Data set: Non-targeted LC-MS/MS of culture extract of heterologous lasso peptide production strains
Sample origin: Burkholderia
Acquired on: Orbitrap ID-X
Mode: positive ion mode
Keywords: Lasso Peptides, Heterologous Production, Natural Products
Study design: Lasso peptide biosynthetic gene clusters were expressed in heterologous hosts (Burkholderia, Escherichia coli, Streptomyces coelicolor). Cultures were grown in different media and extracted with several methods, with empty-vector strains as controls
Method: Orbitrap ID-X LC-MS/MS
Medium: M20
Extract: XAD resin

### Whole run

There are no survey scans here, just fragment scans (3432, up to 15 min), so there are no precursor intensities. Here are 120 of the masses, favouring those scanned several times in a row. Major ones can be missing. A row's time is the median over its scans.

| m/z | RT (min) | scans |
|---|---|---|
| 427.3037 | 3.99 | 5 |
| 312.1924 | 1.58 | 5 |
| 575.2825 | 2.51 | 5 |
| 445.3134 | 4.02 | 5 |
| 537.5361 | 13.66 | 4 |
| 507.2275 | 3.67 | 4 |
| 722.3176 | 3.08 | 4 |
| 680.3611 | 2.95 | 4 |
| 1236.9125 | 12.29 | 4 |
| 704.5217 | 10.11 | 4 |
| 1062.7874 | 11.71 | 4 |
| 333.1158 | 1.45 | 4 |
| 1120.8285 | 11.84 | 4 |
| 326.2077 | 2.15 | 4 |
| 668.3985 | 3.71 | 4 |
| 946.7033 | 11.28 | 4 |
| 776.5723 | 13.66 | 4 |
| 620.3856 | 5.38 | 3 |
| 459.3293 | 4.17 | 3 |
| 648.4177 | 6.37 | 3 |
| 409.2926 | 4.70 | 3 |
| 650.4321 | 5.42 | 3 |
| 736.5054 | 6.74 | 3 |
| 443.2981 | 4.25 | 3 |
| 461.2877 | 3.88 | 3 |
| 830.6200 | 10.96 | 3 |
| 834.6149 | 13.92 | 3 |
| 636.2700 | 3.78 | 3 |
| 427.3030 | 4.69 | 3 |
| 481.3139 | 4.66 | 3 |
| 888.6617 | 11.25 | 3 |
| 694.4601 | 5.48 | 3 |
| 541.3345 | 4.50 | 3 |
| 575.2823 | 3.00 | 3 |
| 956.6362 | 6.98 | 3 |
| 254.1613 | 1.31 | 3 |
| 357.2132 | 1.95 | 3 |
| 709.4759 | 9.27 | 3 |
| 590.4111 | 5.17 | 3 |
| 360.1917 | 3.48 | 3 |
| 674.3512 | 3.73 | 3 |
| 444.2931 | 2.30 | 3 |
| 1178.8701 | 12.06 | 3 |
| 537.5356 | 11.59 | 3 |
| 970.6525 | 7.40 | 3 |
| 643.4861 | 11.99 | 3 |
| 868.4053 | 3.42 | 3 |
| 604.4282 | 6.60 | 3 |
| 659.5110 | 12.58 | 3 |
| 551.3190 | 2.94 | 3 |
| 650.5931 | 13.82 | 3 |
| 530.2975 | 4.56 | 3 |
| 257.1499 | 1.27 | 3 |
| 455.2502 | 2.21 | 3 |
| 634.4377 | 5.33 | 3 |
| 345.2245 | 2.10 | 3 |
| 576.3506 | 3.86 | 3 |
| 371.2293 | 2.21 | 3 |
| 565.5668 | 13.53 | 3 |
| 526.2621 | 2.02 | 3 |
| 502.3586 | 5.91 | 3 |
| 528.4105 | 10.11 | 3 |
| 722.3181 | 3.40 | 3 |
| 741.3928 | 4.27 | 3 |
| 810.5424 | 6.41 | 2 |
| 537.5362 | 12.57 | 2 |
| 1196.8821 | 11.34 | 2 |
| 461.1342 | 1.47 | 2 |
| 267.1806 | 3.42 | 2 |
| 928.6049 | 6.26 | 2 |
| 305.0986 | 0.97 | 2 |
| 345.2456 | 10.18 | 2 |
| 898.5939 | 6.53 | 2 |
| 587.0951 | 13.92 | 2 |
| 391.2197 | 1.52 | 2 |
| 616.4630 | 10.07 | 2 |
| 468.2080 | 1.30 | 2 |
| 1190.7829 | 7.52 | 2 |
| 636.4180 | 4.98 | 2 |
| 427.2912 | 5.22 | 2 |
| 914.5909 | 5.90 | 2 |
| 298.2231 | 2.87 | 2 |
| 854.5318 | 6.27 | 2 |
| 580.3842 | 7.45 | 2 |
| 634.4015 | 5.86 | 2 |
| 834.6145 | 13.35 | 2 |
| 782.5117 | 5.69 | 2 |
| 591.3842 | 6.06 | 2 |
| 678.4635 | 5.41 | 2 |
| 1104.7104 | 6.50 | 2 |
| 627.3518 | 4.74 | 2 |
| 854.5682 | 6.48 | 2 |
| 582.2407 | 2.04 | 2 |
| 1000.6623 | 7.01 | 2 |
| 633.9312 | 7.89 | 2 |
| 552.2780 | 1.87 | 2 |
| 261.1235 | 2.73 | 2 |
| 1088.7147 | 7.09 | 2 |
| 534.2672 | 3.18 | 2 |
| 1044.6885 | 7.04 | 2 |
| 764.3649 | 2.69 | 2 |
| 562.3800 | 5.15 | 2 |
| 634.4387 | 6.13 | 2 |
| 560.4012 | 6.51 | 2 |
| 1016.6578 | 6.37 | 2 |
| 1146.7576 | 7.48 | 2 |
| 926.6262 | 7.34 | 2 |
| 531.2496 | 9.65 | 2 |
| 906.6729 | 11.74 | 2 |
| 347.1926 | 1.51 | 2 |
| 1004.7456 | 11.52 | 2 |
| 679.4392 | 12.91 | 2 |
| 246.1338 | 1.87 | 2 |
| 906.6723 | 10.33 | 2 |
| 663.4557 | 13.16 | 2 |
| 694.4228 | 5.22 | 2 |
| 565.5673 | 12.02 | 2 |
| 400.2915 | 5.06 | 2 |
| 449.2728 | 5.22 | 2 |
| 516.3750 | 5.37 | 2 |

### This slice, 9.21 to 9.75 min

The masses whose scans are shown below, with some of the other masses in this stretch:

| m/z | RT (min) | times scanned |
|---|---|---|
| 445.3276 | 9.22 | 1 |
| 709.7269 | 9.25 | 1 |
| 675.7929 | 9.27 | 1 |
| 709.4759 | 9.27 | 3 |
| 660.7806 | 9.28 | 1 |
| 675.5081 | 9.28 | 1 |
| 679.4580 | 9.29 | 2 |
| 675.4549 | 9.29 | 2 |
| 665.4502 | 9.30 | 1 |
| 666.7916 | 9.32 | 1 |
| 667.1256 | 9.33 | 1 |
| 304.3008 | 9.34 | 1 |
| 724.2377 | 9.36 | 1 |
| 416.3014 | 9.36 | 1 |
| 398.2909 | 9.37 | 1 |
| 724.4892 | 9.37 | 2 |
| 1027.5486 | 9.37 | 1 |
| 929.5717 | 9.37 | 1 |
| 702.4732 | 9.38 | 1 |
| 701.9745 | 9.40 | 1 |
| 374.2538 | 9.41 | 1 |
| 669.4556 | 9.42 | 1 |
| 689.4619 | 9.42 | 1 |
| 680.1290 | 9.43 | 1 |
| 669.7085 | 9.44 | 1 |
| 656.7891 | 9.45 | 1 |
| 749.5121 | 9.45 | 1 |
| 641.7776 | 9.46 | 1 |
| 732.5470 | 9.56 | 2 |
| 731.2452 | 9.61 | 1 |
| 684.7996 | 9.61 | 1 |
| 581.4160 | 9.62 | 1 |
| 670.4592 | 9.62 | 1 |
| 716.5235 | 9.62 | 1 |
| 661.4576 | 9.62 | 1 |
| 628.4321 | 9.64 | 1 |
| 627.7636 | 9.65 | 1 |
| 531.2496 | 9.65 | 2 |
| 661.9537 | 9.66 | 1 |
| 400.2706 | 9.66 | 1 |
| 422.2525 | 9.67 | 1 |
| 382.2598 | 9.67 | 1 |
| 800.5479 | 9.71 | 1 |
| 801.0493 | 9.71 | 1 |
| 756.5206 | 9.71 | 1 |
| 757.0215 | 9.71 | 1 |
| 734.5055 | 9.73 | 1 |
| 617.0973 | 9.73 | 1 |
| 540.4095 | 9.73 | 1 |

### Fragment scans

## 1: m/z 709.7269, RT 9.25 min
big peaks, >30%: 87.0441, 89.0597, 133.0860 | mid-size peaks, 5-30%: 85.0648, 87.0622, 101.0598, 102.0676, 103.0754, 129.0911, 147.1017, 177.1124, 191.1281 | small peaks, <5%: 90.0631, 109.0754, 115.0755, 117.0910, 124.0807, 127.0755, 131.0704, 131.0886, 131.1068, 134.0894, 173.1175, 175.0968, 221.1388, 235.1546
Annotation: By mass alone: 147.1017 C7H15O3+, 129.0911 C7H13O2+, 103.0754 C5H11O2+, 101.0598 C5H9O2+, 89.0597 C4H9O2+, 87.0441 C4H7O2+, 85.0648 C5H9O+. Possible markers: 89.0597 (polyethylene glycol unit). No confident formula. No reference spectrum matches.

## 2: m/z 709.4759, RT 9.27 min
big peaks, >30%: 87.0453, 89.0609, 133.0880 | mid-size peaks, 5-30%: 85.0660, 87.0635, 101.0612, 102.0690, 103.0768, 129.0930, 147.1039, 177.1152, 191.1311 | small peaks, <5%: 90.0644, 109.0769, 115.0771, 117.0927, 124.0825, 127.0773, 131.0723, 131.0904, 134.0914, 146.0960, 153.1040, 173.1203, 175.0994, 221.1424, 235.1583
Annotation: Tentative composition C38H71NaO8P+. This ion alone may not settle the call.

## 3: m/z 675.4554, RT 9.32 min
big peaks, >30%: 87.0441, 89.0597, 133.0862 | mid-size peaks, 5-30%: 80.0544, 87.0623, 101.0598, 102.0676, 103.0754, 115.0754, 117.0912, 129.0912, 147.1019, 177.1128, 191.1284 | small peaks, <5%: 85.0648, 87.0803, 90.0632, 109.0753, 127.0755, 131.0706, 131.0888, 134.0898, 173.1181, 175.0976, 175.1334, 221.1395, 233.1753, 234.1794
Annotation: By mass alone: 147.1019 C7H15O3+, 129.0912 C7H13O2+, 117.0912 C6H13O2+, 115.0754 C6H11O2+, 103.0754 C5H11O2+, 101.0598 C5H9O2+, 89.0597 C4H9O2+, 87.0441 C4H7O2+. Possible markers: 89.0597 (polyethylene glycol unit). No confident formula. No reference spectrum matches.

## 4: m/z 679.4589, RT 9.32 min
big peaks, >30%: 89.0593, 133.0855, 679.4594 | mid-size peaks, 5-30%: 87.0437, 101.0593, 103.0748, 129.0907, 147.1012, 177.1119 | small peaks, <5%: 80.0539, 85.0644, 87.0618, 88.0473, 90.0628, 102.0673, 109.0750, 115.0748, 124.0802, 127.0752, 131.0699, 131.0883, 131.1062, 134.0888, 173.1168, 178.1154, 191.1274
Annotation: Tentatively PPG (11), CC(O)COC(C)COC(C)COC(C)COC(C)COC(C)COC(C)COC(C)COC(C)COC(C)COC(C)CO or a related isomer (C33H68O12, [M+Na]+). This ion alone may not settle the call.
Assigned peaks: 85.0644 = C5H9O+ | 87.0437 = C4H7O2+ | 89.0593 = C4H9O2+ | 101.0593 = C5H9O2+ | 103.0748 = C5H11O2+ | 129.0907 = C7H13O2+ | 147.1012 = C7H15O3+ | 177.1119 = C8H17O4+ | 679.4594 = precursor

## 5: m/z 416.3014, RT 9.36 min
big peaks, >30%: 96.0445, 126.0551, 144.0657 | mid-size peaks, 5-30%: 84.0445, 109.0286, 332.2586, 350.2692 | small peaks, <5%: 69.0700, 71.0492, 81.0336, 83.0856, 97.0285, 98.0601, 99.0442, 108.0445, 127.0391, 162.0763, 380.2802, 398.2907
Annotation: Tentative composition C22H42NO6+.
Assigned peaks: 84.0445 = C4H6NO+ | 96.0445 = C5H6NO+ | 98.0601 = C5H8NO+ | 109.0286 = C6H5O2+ | 126.0551 = C6H8NO2+ | 144.0657 = C6H10NO3+ | 332.2586 = C21H34NO2+ | 350.2692 = C21H36NO3+

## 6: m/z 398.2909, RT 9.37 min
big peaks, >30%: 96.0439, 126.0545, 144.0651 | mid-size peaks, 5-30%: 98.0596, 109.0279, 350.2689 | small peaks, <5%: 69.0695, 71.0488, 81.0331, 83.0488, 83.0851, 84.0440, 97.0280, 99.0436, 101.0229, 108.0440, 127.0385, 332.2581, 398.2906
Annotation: Ion formula C22H40NO5+; adduct and structure open.
Assigned peaks: 84.0440 = C4H6NO+ | 96.0439 = C5H6NO+ | 98.0596 = C5H8NO+ | 99.0436 = C5H7O2+ | 109.0279 = C6H5O2+ | 126.0545 = C6H8NO2+ | 144.0651 = C6H10NO3+ | 332.2581 = C21H34NO2+ | 350.2689 = C21H36NO3+ loss of CH4O2 | 398.2906 = precursor

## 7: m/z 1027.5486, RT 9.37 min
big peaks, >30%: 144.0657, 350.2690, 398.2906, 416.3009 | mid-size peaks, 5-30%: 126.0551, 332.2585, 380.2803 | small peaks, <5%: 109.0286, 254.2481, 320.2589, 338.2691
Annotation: By mass alone: 144.0657 C6H10NO3+, 126.0551 C6H8NO2+. No confident formula. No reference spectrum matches.

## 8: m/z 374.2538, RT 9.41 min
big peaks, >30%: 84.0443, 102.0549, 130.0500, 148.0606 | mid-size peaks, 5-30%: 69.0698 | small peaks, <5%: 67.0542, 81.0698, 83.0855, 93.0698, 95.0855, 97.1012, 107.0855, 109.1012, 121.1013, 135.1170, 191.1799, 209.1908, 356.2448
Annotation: C19H36NO6+; most likely C19H35NO6 as [M+H]+. No structure assigned.
Assigned peaks: 69.0698 = C5H9+ | 83.0855 = C6H11+ | 84.0443 = C4H6NO+ | 97.1012 = C7H13+ | 102.0549 = C4H8NO2+ | 121.1013 = C9H13+ | 130.0500 = C5H8NO3+ | 148.0606 = C5H10NO4+
Possible structures for C19H35NO6 [M+H]+ (probability): 3-hydroxytetradecanoyl glutamic acid, CCCCCCCCCCCC(O)CC(=O)NC(CCC(=O)O)C(=O)O (in silico) (12%) | something else (88%)

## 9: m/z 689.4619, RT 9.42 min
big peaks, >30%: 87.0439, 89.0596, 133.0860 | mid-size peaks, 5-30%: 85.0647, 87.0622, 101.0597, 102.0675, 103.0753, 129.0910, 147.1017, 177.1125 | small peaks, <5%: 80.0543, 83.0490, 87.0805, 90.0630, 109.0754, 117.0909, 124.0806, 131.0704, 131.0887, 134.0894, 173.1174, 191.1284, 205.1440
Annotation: By mass alone: 147.1017 C7H15O3+, 129.0910 C7H13O2+, 103.0753 C5H11O2+, 101.0597 C5H9O2+, 89.0596 C4H9O2+, 87.0439 C4H7O2+, 85.0647 C5H9O+. Possible markers: 89.0596 (polyethylene glycol unit). Ranked ion formulas (unconfirmed): C40H65O9+, score 0.49; C38H66NaO9+, score 0.09. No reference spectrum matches.

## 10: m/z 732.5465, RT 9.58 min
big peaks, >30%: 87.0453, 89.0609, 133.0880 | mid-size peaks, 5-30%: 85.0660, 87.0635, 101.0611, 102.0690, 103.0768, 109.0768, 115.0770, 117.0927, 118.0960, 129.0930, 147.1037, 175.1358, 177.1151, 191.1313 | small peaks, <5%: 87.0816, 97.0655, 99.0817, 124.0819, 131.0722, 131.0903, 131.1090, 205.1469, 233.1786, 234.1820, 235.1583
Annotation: Ion formula C36H78NO13+; adduct and structure open. This scan alone may not settle the call.

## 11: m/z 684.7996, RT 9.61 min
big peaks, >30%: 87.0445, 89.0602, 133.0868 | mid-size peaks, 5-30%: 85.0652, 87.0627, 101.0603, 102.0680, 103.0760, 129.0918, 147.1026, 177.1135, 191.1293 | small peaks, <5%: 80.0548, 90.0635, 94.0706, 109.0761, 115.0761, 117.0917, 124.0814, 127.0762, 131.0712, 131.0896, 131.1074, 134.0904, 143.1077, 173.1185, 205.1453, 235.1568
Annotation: By mass alone: 103.0760 C5H11O2+, 101.0603 C5H9O2+, 89.0602 C4H9O2+, 87.0445 C4H7O2+, 85.0652 C5H9O+. Possible markers: 89.0602 (polyethylene glycol unit). No confident formula. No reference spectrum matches.

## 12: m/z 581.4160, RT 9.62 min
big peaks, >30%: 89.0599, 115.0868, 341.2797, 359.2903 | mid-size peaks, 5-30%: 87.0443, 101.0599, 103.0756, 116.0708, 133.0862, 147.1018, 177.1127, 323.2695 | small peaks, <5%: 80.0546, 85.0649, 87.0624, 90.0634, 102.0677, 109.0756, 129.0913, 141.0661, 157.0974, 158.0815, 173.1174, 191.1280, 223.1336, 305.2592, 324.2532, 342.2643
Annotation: Tentative composition C32H57N2O7+.
Assigned peaks: 85.0649 = C5H9O+ | 87.0443 = C4H7O2+ | 101.0599 = C5H9O2+ | 103.0756 = C5H11O2+ | 115.0868 = C5H11N2O+ | 116.0708 = C5H10NO2+ | 129.0913 = C7H13O2+ | 147.1018 = C7H15O3+ | 191.1280 = C9H19O4+ | 323.2695 = C19H35N2O2+ | 341.2797 = C19H37N2O3+ | 359.2903 = C19H39N2O4+

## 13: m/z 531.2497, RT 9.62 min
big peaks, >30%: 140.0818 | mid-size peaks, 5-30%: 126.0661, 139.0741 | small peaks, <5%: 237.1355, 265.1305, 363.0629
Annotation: By mass alone: 140.0818 C6H10N3O+, 126.0661 C5H8N3O+. No confident formula. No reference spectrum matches.

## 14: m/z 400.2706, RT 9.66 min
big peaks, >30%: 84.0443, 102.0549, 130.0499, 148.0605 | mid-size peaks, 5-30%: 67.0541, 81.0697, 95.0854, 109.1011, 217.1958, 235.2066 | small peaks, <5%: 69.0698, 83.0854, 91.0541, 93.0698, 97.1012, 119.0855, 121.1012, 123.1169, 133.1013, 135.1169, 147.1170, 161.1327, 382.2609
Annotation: C21H38NO6+; most likely C21H37NO6 as [M+H]+. No structure assigned.
Assigned peaks: 67.0541 = C5H7+ | 69.0698 = C5H9+ | 81.0697 = C6H9+ | 84.0443 = C4H6NO+ | 95.0854 = C7H11+ | 102.0549 = C4H8NO2+ | 109.1011 = C8H13+ | 130.0499 = C5H8NO3+ | 148.0605 = C5H10NO4+ | 217.1958 = C16H25+ | 235.2066 = C16H27O+

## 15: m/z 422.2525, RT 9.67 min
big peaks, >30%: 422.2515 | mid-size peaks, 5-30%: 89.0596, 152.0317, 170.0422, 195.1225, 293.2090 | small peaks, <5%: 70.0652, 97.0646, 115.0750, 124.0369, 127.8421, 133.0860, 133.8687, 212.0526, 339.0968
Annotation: Appears at about the same time as scan 14, and together they fit one molecule, C21H37NO6, as [M+H]+ there and [M+Na]+ here. That would make the ion C21H37NNaO6+.
Assigned peaks: 70.0652 = C4H8N+ | 97.0646 = C6H9O+ | 115.0750 = C6H11O2+ | 124.0369 = C4H7NNaO2+ | 152.0317 = C5H7NNaO3+ | 170.0422 = C5H9NNaO4+ | 195.1225 = C8H19O5+ | 212.0526 = C7H11NNaO5+ | 293.2090 = C16H30NaO3+ | 422.2515 = precursor

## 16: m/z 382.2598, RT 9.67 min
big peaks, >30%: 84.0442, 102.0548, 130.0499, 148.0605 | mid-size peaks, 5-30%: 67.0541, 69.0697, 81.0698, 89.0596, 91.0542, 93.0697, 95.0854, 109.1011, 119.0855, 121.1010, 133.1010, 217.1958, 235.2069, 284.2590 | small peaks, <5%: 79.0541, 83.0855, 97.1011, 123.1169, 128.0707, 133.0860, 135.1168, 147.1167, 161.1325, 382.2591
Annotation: Elutes with scan 14, and together they fit one molecule, C21H37NO6, as [M+H]+ there and [M+H-H2O]+ here. The ion is then C21H36NO5+.
Assigned peaks: 67.0541 = C5H7+ | 69.0697 = C5H9+ | 81.0698 = C6H9+ | 83.0855 = C6H11+ | 84.0442 = C4H6NO+ | 91.0542 = C7H7+ | 93.0697 = C7H9+ | 95.0854 = C7H11+ | 102.0548 = C4H8NO2+ | 109.1011 = C8H13+ | 119.0855 = C9H11+ | 121.1010 = C9H13+ | 123.1169 = C9H15+ | 130.0499 = C5H8NO3+ | 135.1168 = C10H15+ | 147.1167 = C11H15+ | 148.0605 = C5H10NO4+ | 217.1958 = C16H25+ | 284.2590 = C17H34NO2+ loss of C4H2O3 | 382.2591 = precursor

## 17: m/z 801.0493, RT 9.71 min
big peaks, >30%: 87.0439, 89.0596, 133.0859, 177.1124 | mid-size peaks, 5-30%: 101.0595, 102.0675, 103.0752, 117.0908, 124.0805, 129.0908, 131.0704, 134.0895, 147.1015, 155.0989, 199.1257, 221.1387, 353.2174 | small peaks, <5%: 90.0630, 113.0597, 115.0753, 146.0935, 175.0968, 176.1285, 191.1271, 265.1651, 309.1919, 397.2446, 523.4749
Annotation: By mass alone: 147.1015 C7H15O3+, 131.0704 C6H11O3+, 129.0908 C7H13O2+, 117.0908 C6H13O2+, 103.0752 C5H11O2+, 101.0595 C5H9O2+, 89.0596 C4H9O2+, 87.0439 C4H7O2+. Possible markers: 89.0596 (polyethylene glycol unit). No confident formula. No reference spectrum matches.

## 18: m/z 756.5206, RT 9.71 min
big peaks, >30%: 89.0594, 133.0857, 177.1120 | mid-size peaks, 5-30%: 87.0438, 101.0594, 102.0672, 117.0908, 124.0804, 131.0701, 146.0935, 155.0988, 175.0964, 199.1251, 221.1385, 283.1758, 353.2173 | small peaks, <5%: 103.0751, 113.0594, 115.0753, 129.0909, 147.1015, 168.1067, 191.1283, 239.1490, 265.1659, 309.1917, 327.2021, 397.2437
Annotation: By mass alone: 131.0701 C6H11O3+, 117.0908 C6H13O2+, 89.0594 C4H9O2+, 87.0438 C4H7O2+. Possible markers: 89.0594 (polyethylene glycol unit). Ranked ion formulas (unconfirmed): C41H75NO9P+, score 0.28. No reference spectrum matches.

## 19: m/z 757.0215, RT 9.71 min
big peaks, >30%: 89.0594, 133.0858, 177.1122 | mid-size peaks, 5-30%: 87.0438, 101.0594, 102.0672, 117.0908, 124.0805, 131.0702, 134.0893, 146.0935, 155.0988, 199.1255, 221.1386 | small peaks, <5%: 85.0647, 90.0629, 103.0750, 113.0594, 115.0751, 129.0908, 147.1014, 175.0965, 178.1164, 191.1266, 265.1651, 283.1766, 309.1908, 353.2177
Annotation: By mass alone: 131.0702 C6H11O3+, 89.0594 C4H9O2+, 87.0438 C4H7O2+. Possible markers: 89.0594 (polyethylene glycol unit). No confident formula. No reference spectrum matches.

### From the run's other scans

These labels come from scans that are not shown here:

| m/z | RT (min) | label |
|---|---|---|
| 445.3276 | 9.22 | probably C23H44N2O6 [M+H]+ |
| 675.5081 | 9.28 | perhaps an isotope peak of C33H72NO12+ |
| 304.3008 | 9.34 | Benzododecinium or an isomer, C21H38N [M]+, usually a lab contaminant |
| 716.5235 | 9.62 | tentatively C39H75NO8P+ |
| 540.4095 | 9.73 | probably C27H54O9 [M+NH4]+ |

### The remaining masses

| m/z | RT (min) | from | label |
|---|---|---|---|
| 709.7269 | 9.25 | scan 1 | no label |
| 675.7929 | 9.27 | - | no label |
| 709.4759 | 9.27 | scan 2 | tentatively C38H71NaO8P+ |
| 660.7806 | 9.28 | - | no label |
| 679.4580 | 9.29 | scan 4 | tentatively PPG (11) or an isomer, C33H68O12 [M+Na]+, usually a lab contaminant |
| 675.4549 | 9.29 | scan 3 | no label |
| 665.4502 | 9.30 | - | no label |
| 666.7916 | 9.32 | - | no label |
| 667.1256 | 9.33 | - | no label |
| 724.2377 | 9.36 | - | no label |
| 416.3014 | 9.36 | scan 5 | tentatively C22H42NO6+ |
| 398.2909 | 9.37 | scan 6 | C22H40NO5+ |
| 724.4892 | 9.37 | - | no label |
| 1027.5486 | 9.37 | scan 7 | no label |
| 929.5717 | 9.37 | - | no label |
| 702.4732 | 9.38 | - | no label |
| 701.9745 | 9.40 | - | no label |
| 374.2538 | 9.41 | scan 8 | probably C19H35NO6 [M+H]+ |
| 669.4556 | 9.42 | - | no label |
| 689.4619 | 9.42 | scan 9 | no label |
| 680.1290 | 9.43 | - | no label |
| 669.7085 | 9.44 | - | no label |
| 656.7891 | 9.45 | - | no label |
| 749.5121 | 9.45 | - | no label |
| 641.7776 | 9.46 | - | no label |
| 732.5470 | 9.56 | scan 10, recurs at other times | probably C36H78NO13+ (perhaps background, or a peak's tail) |
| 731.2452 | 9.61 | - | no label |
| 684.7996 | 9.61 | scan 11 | no label |
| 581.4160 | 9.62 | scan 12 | tentatively C32H57N2O7+ |
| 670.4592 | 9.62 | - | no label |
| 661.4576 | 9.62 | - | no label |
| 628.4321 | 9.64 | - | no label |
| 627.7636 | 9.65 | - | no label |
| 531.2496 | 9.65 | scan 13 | no label |
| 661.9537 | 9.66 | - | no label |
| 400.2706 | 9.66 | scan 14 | probably C21H37NO6 [M+H]+ |
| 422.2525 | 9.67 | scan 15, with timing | probably [M+Na]+ of the molecule that gives 400.2706 (C21H37NO6) |
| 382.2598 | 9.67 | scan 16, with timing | probably [M+H-H2O]+ of the molecule that gives 400.2706 (C21H37NO6) |
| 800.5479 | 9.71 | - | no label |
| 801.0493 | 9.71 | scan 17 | no label |
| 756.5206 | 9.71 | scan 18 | no label |
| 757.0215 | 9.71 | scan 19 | no label |
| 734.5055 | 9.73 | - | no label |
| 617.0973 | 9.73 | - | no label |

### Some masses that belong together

- At 9.66 min, 3 masses probably come from one molecule, C21H37NO6: 400.2706 [M+H]+, 422.2525 [M+Na]+ and 382.2598 [M+H-H2O]+.